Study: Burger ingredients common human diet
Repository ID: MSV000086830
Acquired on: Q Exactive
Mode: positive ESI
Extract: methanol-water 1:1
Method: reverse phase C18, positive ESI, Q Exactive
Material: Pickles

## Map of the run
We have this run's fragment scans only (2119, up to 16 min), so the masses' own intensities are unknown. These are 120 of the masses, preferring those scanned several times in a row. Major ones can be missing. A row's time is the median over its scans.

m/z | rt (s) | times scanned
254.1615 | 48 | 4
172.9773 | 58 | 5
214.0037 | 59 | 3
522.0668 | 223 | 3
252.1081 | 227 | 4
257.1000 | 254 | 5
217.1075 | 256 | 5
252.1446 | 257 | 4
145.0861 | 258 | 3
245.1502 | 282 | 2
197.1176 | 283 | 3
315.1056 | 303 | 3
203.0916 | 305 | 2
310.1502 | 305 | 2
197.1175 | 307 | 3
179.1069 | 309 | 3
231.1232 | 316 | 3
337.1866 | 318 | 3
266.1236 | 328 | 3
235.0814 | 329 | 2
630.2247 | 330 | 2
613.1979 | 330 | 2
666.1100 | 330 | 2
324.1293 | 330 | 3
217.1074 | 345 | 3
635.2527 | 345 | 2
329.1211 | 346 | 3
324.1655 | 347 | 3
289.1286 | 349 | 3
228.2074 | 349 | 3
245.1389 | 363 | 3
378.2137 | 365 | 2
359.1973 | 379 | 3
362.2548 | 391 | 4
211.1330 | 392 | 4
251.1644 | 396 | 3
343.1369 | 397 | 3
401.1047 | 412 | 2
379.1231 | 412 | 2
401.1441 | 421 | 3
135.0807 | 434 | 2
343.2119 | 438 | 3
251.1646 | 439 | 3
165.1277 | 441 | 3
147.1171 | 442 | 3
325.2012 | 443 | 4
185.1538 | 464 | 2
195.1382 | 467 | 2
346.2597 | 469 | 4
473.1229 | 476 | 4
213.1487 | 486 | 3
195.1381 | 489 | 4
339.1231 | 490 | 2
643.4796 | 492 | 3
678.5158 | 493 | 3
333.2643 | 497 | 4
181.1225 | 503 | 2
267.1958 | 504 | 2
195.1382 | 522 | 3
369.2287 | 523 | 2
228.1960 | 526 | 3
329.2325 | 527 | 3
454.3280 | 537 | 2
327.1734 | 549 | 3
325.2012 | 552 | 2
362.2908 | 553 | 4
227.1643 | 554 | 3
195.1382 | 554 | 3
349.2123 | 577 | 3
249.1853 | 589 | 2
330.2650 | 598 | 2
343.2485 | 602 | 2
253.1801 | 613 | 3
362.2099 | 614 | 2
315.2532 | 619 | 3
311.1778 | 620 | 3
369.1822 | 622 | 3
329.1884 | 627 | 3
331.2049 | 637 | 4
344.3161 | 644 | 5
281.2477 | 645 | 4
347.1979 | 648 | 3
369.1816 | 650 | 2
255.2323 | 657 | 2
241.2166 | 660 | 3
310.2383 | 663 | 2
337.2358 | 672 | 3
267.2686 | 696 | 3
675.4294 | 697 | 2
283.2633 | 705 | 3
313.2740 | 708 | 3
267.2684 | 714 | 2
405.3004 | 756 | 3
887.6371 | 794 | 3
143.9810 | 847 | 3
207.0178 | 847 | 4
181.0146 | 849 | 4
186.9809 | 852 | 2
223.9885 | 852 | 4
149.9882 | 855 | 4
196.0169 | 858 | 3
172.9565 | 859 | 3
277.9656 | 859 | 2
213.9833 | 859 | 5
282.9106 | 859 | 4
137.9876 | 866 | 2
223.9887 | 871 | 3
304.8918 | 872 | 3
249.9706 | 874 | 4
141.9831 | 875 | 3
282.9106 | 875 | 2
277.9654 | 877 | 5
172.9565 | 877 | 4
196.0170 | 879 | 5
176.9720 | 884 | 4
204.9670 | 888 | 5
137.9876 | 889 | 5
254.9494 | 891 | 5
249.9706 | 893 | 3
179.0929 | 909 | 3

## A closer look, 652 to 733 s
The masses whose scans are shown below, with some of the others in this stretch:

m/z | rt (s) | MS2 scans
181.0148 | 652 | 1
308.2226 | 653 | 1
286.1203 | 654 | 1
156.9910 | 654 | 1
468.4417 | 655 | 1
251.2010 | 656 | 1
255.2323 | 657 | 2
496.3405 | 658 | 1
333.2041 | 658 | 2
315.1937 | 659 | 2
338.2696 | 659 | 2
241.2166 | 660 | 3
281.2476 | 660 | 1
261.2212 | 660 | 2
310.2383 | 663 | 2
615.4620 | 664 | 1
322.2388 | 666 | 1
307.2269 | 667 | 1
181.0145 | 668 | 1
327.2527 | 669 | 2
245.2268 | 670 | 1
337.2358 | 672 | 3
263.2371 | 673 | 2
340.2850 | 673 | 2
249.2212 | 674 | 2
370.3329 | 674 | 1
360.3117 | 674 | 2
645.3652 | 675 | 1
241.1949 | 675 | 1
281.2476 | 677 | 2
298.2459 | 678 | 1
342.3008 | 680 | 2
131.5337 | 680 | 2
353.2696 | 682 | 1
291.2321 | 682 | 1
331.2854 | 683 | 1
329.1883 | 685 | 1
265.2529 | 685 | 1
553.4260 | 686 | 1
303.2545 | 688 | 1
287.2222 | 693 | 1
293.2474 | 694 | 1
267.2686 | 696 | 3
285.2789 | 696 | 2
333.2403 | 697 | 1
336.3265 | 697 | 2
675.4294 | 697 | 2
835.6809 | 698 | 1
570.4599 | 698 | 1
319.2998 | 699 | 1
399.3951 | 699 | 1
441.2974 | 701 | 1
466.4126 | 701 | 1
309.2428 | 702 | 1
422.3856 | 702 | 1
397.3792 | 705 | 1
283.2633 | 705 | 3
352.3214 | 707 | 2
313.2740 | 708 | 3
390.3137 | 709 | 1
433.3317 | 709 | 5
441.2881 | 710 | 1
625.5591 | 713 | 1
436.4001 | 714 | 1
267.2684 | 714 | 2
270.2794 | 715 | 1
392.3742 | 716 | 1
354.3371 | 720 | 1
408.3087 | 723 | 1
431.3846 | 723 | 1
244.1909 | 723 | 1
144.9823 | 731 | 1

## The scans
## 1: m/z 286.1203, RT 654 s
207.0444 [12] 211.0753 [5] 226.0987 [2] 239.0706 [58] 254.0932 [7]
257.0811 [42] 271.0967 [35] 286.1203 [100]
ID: Mass differences fit CH4O to 254.0932. Tentative formulas, best first: C13H21NO4P+, score 0.47.

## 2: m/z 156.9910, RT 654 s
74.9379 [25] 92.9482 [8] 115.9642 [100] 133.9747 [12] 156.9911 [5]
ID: Reads as inorganic or metal-containing ion. Estimated probability 0.80.

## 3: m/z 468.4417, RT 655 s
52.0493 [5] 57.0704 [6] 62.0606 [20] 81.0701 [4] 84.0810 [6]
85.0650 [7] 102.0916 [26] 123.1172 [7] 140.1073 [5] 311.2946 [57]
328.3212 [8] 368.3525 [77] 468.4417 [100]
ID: Likely CCCCCCCCCCCCCCCCCC(=O)OCCN1C(C)(C)CC(O)CC1(C)C or a close isomer (C29H57NO3, [M+H]+). Estimated probability 0.72.
Annotated peaks: 57.0704 C4H9+; 62.0606 C2H8NO+; 81.0701 C6H9+; 84.0810 C5H10N+; 85.0650 C5H9O+; 102.0916 C5H12NO+; 123.1172 C9H15+; 140.1073 C8H14NO+; 311.2946 C20H39O2+; 328.3212 C20H42NO2+; 368.3525 C23H46NO2+; 468.4417 precursor

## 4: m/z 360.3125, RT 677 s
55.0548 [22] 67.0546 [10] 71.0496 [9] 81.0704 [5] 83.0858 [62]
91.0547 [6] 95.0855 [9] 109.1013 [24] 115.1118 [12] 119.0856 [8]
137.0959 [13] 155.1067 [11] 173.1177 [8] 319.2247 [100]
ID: Small ions: 173.1177 C9H17O3+, 155.1067 C9H15O2+, 137.0959 C9H13O+, 119.0856 C9H11+, 115.1118 C7H15O+, 109.1013 C8H13+, 95.0855 C7H11+, 91.0547 C7H7+, 83.0858 C6H11+, 71.0496 C4H7O+, 67.0546 C5H7+, 55.0548 C4H7+.

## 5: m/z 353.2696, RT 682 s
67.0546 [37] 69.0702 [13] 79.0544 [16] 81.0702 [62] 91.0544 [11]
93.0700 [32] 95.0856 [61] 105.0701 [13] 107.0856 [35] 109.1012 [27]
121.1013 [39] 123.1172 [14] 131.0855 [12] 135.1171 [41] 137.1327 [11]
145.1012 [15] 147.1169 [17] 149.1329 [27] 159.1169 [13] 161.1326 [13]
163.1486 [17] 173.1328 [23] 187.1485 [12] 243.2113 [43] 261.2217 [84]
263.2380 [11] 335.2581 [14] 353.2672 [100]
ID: A weak lead: MG 18:3, C21H36O4, [M+H]+. Estimated probability 0.57.
Annotated peaks: 67.0546 C5H7+; 69.0702 C5H9+; 79.0544 C6H7+; 81.0702 C6H9+; 91.0544 C7H7+; 93.0700 C7H9+; 95.0856 C7H11+; 105.0701 C8H9+; 107.0856 C8H11+; 109.1012 C8H13+; 123.1172 C9H15+; 131.0855 C10H11+; 137.1327 C10H17+; 145.1012 C11H13+; 147.1169 C11H15+; 149.1329 C11H17+; 159.1169 C12H15+; 161.1326 C12H17+; 163.1486 C12H19+; 173.1328 C13H17+; 187.1485 C14H19+; 243.2113 C18H27+; 261.2217 C18H29O+; 263.2380 C18H31O+; 335.2581 C21H35O3+; 353.2672 precursor

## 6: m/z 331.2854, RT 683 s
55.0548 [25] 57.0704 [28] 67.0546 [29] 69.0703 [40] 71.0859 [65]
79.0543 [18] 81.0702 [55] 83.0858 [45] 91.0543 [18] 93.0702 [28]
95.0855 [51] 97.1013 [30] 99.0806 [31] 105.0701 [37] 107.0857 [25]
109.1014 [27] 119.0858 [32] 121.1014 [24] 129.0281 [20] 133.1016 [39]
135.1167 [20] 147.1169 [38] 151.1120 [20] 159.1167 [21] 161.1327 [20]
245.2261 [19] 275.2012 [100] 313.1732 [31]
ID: Tentative composition C19H39O4+. This ion alone may not settle the call. Estimated probability 0.86.
Annotated peaks: 55.0548 C4H7+; 57.0704 C4H9+; 67.0546 C5H7+; 69.0703 C5H9+; 71.0859 C5H11+; 79.0543 C6H7+; 81.0702 C6H9+; 83.0858 C6H11+; 91.0543 C7H7+; 93.0702 C7H9+; 95.0855 C7H11+; 97.1013 C7H13+; 99.0806 C6H11O+; 105.0701 C8H9+; 107.0857 C8H11+; 109.1014 C8H13+; 119.0858 C9H11+; 147.1169 C11H15+; 151.1120 C10H15O+; 159.1167 C12H15+; 161.1327 C12H17+; 245.2261 C18H29+

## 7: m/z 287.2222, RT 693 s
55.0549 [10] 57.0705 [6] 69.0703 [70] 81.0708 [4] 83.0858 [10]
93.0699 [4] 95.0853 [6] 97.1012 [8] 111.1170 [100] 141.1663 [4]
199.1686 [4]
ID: Likely 2,2,4-Trimethyl-1,3-pentadienol diisobutyrate, CC(C)C(=O)OCC(C)(C)C(OC(=O)C(C)C)C(C)C (C16H30O4, [M+H]+). Estimated probability 0.90. Class: Carboxylic acids and derivatives.
Annotated peaks: 55.0549 C4H7+; 57.0705 C4H9+; 69.0703 C5H9+; 81.0708 C6H9+; 83.0858 C6H11+; 93.0699 C7H9+; 95.0853 C7H11+; 97.1012 C7H13+; 111.1170 C8H15+
Structure candidates for C16H30O4 [M+H]+, most likely first: 2,2,4-Trimethyl-1,3-pentadienol diisobutyrate, CC(C)C(=O)OCC(C)(C)C(OC(=O)C(C)C)C(C)C: 90%; other: 10%

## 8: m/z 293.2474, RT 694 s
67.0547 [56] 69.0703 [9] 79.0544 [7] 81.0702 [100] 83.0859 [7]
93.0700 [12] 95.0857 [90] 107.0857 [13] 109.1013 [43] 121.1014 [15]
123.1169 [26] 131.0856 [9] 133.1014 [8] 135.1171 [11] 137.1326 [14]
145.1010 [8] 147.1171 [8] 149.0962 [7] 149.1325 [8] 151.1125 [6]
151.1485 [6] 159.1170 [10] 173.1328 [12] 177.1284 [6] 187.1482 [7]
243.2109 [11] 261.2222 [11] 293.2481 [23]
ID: A weak lead: FA 18:3 methyl ester, C19H32O2, [M+H]+. Estimated probability 0.59.
Annotated peaks: 67.0547 C5H7+; 69.0703 C5H9+; 79.0544 C6H7+; 81.0702 C6H9+; 83.0859 C6H11+; 93.0700 C7H9+; 95.0857 C7H11+; 107.0857 C8H11+; 109.1013 C8H13+; 123.1169 C9H15+; 131.0856 C10H11+; 137.1326 C10H17+; 145.1010 C11H13+; 147.1171 C11H15+; 149.0962 C10H13O+; 149.1325 C11H17+; 151.1125 C10H15O+; 151.1485 C11H19+; 159.1170 C12H15+; 177.1284 C12H17O+; 243.2109 C18H27+; 261.2222 C18H29O+; 293.2481 precursor

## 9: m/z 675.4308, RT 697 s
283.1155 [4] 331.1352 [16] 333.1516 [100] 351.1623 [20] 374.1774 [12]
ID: Tentative formulas, best first: C34H60N4NaO8+, score 0.11.

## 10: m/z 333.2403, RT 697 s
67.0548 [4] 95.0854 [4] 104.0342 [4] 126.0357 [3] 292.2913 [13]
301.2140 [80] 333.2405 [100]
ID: Ion C19H34NaO3+, likely [M+Na]+ of C19H34O3; structure open. Estimated probability 0.82.
Annotated peaks: 67.0548 C5H7+; 95.0854 C7H11+; 301.2140 C18H30NaO2+; 333.2405 precursor
Structure candidates for C19H34O3 [M+Na]+, most likely first: S-Methoprene, COC(C)(C)CCCC(C)CC=CC(C)=CC(=O)OC(C)C: 48%; other: 52%

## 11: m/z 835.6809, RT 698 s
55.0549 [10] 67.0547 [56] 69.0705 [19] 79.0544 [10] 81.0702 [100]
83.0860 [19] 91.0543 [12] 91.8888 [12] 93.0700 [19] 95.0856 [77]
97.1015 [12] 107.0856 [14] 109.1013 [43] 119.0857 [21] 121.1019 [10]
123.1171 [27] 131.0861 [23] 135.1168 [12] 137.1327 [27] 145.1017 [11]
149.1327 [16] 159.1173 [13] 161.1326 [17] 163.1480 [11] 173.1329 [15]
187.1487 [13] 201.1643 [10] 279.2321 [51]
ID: Small ions: 173.1329 C13H17+, 163.1480 C12H19+, 161.1326 C12H17+, 159.1173 C12H15+, 149.1327 C11H17+, 145.1017 C11H13+, 137.1327 C10H17+, 131.0861 C10H11+, 123.1171 C9H15+, 119.0857 C9H11+, 109.1013 C8H13+, 107.0856 C8H11+, 97.1015 C7H13+, 95.0856 C7H11+, 93.0700 C7H9+, 91.0543 C7H7+, 83.0860 C6H11+, 81.0702 C6H9+, 79.0544 C6H7+, 69.0705 C5H9+, 67.0547 C5H7+.

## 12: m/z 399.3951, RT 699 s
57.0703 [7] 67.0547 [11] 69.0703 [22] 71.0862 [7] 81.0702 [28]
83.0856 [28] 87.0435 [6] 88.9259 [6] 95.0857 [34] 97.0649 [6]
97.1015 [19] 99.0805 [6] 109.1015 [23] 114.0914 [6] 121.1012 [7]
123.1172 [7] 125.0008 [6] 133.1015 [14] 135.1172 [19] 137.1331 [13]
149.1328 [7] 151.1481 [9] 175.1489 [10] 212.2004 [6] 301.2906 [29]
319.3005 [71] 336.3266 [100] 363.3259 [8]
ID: Small ions: 151.1481 C11H19+, 149.1328 C11H17+, 137.1331 C10H17+, 123.1172 C9H15+, 114.0914 C6H12NO+, 109.1015 C8H13+, 99.0805 C6H11O+, 97.1015 C7H13+, 97.0649 C6H9O+, 95.0857 C7H11+, 83.0856 C6H11+, 81.0702 C6H9+, 69.0703 C5H9+, 67.0547 C5H7+, 57.0703 C4H9+. Tentative formulas, best first: C24H51N2O2+, score 0.48.

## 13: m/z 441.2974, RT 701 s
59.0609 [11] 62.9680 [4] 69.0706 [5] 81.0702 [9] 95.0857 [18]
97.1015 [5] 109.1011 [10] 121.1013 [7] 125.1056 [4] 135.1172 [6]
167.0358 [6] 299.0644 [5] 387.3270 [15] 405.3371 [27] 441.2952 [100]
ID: Small ions: 109.1011 C8H13+, 97.1015 C7H13+, 95.0857 C7H11+, 81.0702 C6H9+, 59.0609 C2H7N2+.

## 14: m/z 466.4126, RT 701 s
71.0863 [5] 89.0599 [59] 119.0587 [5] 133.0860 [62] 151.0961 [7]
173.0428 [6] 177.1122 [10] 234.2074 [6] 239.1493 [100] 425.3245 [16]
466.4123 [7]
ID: Ion C25H56NO6+, likely [M+NH4]+ of C25H52O6; structure open. Estimated probability 0.88.
Annotated peaks: 71.0863 C5H11+; 151.0961 C6H15O4+; 234.2074 C12H28NO3+; 239.1493 C10H23O6+; 466.4123 precursor
Structure candidates for C25H52O6 [M+NH4]+, most likely first: CCCCCCCCCCCCCCCOCCOCCOCCOCCOCCO: 29%; CCCCCCCCCCCCCC(C)OCCOCCOCCOCCOCCO (in silico): 6%; other: 65%

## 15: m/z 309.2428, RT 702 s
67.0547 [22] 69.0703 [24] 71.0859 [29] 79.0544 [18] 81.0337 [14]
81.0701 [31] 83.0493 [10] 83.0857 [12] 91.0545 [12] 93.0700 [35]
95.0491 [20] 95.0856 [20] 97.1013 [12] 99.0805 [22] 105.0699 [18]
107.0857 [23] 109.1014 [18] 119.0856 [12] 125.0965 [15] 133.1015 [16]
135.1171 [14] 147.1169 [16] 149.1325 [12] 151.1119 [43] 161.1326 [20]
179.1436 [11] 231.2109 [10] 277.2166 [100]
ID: Likely the lipid FA 18:3;O methyl ester (C19H32O3, [M+H]+). Estimated probability 0.75.
Annotated peaks: 67.0547 C5H7+; 69.0703 C5H9+; 71.0859 C5H11+; 79.0544 C6H7+; 81.0337 C5H5O+; 81.0701 C6H9+; 83.0493 C5H7O+; 83.0857 C6H11+; 91.0545 C7H7+; 93.0700 C7H9+; 95.0491 C6H7O+; 95.0856 C7H11+; 97.1013 C7H13+; 99.0805 C6H11O+; 105.0699 C8H9+; 107.0857 C8H11+; 109.1014 C8H13+; 119.0856 C9H11+; 125.0965 C8H13O+; 147.1169 C11H15+; 149.1325 C11H17+; 151.1119 C10H15O+; 161.1326 C12H17+; 179.1436 C12H19O+; 231.2109 C17H27+; 277.2166 C18H29O2+

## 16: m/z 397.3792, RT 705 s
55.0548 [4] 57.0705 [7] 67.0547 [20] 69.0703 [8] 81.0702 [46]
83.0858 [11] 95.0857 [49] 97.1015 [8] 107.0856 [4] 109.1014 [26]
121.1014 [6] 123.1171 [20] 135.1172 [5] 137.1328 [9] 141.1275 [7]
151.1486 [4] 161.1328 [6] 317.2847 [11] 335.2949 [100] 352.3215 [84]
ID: Mass differences fit C2H7N to 352.3215. Small ions: 161.1328 C12H17+, 141.1275 C9H17O+, 137.1328 C10H17+, 123.1171 C9H15+, 109.1014 C8H13+, 97.1015 C7H13+, 95.0857 C7H11+, 83.0858 C6H11+, 81.0702 C6H9+, 69.0703 C5H9+, 67.0547 C5H7+, 57.0705 C4H9+. Tentative formulas, best first: C24H49N2O2+, score 0.43.

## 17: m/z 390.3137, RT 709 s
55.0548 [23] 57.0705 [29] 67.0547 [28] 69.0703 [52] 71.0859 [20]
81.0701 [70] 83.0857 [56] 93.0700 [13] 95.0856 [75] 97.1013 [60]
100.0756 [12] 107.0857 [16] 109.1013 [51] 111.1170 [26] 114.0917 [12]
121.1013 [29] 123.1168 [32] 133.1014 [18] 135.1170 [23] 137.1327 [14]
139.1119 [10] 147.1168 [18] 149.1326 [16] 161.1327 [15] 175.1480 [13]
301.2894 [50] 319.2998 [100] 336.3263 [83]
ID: Small ions: 161.1327 C12H17+, 149.1326 C11H17+, 147.1168 C11H15+, 139.1119 C9H15O+, 137.1327 C10H17+, 123.1168 C9H15+, 114.0917 C6H12NO+, 111.1170 C8H15+, 109.1013 C8H13+, 107.0857 C8H11+, 100.0756 C5H10NO+, 97.1013 C7H13+, 95.0856 C7H11+, 93.0700 C7H9+, 83.0857 C6H11+, 81.0701 C6H9+, 71.0859 C5H11+, 69.0703 C5H9+, 67.0547 C5H7+, 57.0705 C4H9+, 55.0548 C4H7+.

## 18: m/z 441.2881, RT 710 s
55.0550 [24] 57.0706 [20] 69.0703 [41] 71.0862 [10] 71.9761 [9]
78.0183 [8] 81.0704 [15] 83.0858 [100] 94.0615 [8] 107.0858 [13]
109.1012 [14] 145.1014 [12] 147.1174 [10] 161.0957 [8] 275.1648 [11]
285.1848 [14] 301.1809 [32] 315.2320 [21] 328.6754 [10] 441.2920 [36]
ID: Small ions: 147.1174 C11H15+, 145.1014 C11H13+, 109.1012 C8H13+, 107.0858 C8H11+, 83.0858 C6H11+, 81.0704 C6H9+, 71.0862 C5H11+, 69.0703 C5H9+.

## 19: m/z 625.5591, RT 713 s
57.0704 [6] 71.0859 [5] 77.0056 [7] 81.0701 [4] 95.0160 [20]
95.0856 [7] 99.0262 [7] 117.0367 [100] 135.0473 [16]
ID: Small ions: 95.0856 C7H11+, 71.0859 C5H11+, 57.0704 C4H9+. Tentative formulas, best first: C39H77O3S+, score 0.29.

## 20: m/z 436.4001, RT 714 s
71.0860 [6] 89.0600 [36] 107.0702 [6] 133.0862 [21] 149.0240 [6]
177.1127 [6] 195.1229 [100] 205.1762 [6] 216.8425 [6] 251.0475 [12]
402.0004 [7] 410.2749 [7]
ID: [M+NH4]+ of C24H50O5; a weak lead is 2-[2-[2-(2-hexadecoxyethoxy)ethoxy]ethoxy]ethanol, CCCCCCCCCCCCCCCCOCCOCCOCCOCCO or something close to it. Estimated probability 0.50. Class: Organooxygen compounds.
Annotated peaks: 71.0860 C5H11+; 107.0702 C4H11O3+; 195.1229 C8H19O5+

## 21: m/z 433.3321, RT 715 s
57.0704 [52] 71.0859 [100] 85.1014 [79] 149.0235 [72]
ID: Ion C27H45O4+, likely [M+H]+ of C27H44O4; structure open. Estimated probability 0.92. Class: Benzene and substituted derivatives.
Annotated peaks: 57.0704 C4H9+; 71.0859 C5H11+; 85.1014 C6H13+; 149.0235 C8H5O3+
Structure candidates for C27H44O4 [M+H]+, most likely first: CC(C)CCCCCCCOC(=O)c1ccccc1C(=O)OCCCCCCC(C)C: 14%; 2-O-decyl 1-O-nonyl benzene-1,2-dicarboxylate, CCCCCCCCCCOC(=O)c1ccccc1C(=O)OCCCCCCCCC: 9%; other: 77%

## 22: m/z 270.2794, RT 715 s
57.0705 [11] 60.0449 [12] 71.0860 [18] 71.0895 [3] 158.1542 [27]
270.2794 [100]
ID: Ion C17H36NO+, likely [M+H]+ of C17H35NO; structure open. Estimated probability 0.89.
Annotated peaks: 57.0705 C4H9+; 60.0449 C2H6NO+; 71.0860 C5H11+; 158.1542 C9H20NO+; 270.2794 precursor
Structure candidates for C17H35NO [M+H]+, most likely first: 7-methyl-N-octyloctanamide, CCCCCCCCNC(=O)CCCCCC(C)C: 22%; N-octylnonanamide, CCCCCCCCNC(=O)CCCCCCCC: 10%; Capsi-amide, CC(=O)NCCCCCCCCCCCCC(C)C: 9%; other: 59%

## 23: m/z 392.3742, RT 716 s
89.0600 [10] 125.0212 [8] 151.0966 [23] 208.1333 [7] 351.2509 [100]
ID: Tentative composition C22H50NO4+. This scan alone may not settle the call. Some main peaks are unassigned, so the spectrum may be mixed.

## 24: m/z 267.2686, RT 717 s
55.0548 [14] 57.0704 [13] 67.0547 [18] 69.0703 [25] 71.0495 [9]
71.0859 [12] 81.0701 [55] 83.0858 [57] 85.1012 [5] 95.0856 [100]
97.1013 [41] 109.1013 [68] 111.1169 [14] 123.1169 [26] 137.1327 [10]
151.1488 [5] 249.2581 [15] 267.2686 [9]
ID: A weak lead: FOH 18:2, C18H34O, [M+H]+. Estimated probability 0.53.
Annotated peaks: 55.0548 C4H7+; 57.0704 C4H9+; 67.0547 C5H7+; 69.0703 C5H9+; 71.0495 C4H7O+; 71.0859 C5H11+; 81.0701 C6H9+; 83.0858 C6H11+; 85.1012 C6H13+; 95.0856 C7H11+; 97.1013 C7H13+; 109.1013 C8H13+; 111.1169 C8H15+; 123.1169 C9H15+; 137.1327 C10H17+; 151.1488 C11H19+; 249.2581 C18H33+; 267.2686 precursor

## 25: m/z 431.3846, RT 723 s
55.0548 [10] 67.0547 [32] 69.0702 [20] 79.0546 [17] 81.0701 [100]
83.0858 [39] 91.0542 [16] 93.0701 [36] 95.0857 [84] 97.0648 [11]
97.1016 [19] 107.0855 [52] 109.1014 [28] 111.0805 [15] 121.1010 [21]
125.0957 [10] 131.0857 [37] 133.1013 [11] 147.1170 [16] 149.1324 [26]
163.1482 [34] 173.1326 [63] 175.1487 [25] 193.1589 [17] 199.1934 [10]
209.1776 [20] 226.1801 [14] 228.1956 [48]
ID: Tentative formulas, best first: C24H51N2O4+, score 0.72. Assuming C24H51N2O4+: peaks explained: 228.1956 C13H26NO2+, 226.1801 C13H24NO2+, 193.1589 C13H21O+, 175.1487 C13H19+, 173.1326 C13H17+, 163.1482 C12H19+, 149.1324 C11H17+, 147.1170 C11H15+, 131.0857 C10H11+, 125.0957 C8H13O+, 111.0805 C7H11O+, 109.1014 C8H13+, 107.0855 C8H11+, 97.1016 C7H13+, 97.0648 C6H9O+, 95.0857 C7H11+, 93.0701 C7H9+, 91.0542 C7H7+, 83.0858 C6H11+, 81.0701 C6H9+, 79.0546 C6H7+, 69.0702 C5H9+, 67.0547 C5H7+, 55.0548 C4H7+.

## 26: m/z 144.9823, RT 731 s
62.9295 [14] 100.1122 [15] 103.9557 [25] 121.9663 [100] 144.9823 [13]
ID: Reads as inorganic or metal-containing ion. Estimated probability 0.80.

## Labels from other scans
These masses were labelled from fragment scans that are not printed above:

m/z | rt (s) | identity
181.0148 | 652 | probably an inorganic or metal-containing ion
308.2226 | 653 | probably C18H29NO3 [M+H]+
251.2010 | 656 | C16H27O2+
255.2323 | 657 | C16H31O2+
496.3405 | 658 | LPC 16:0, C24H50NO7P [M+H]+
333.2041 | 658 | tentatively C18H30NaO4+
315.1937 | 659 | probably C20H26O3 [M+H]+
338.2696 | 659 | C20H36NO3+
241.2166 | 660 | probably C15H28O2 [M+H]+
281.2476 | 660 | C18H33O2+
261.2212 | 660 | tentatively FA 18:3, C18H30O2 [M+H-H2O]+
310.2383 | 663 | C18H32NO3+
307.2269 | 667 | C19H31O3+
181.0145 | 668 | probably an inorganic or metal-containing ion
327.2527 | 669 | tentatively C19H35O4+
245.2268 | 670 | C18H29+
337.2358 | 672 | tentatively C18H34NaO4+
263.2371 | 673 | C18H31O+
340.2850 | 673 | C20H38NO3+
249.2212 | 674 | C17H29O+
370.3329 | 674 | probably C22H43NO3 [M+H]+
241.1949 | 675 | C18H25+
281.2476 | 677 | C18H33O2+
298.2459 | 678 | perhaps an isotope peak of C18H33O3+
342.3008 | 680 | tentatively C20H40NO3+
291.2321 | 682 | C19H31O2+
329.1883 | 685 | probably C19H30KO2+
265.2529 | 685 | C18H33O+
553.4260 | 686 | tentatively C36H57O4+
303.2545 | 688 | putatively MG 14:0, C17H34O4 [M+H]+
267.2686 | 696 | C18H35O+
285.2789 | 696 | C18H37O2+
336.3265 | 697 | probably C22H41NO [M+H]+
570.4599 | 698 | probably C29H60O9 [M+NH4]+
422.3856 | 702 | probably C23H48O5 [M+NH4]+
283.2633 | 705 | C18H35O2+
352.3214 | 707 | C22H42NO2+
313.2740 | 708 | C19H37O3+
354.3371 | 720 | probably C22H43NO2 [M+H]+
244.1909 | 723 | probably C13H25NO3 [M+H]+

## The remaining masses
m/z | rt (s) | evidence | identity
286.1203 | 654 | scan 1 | not assigned
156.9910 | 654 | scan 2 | probably an inorganic or metal-containing ion
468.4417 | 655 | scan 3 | likely CCCCCCCCCCCCCCCCCC(=O)OCCN1C(C)(C)CC(O)CC1(C)C or an isomer, C29H57NO3 [M+H]+, usually a lab contaminant
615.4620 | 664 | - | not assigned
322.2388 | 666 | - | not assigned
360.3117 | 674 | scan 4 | not assigned
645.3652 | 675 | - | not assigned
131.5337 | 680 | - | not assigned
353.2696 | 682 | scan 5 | tentatively MG 18:3, C21H36O4 [M+H]+
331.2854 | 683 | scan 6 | tentatively C19H39O4+
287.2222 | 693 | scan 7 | likely 2,2,4-Trimethyl-1,3-pentadienol diisobutyrate, C16H30O4 [M+H]+, usually a lab contaminant
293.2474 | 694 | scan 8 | tentatively FA 18:3 methyl ester, C19H32O2 [M+H]+
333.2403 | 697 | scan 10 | probably C19H34O3 [M+Na]+
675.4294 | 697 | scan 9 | not assigned
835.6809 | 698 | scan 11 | not assigned
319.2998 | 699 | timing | probably [M+H-NH3]+ of the molecule that gives 336.3265 (C22H41NO)
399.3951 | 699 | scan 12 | not assigned
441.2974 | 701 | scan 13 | not assigned
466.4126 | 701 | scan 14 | probably C25H52O6 [M+NH4]+
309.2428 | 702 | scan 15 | likely FA 18:3;O methyl ester, C19H32O3 [M+H]+
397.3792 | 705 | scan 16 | not assigned
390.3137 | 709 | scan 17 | not assigned
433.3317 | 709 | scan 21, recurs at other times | probably C27H44O4 [M+H]+ (perhaps background, or a peak's tail)
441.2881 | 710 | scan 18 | not assigned
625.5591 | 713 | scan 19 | not assigned
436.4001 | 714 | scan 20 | tentatively 2-[2-[2-(2-hexadecoxyethoxy)ethoxy]ethoxy]ethanol or an isomer, C24H50O5 [M+NH4]+, usually a lab contaminant
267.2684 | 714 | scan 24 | tentatively FOH 18:2, C18H34O [M+H]+
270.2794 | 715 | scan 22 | probably C17H35NO [M+H]+
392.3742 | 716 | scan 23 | tentatively C22H50NO4+ (the spectrum may be mixed)
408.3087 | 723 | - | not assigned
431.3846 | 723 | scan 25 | not assigned
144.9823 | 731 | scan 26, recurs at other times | probably an inorganic or metal-containing ion (perhaps background, or a peak's tail)

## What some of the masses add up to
- At 697 s, 2 masses probably come from one molecule, C22H41NO: 336.3265 [M+H]+ and 319.2998 [M+H-NH3]+.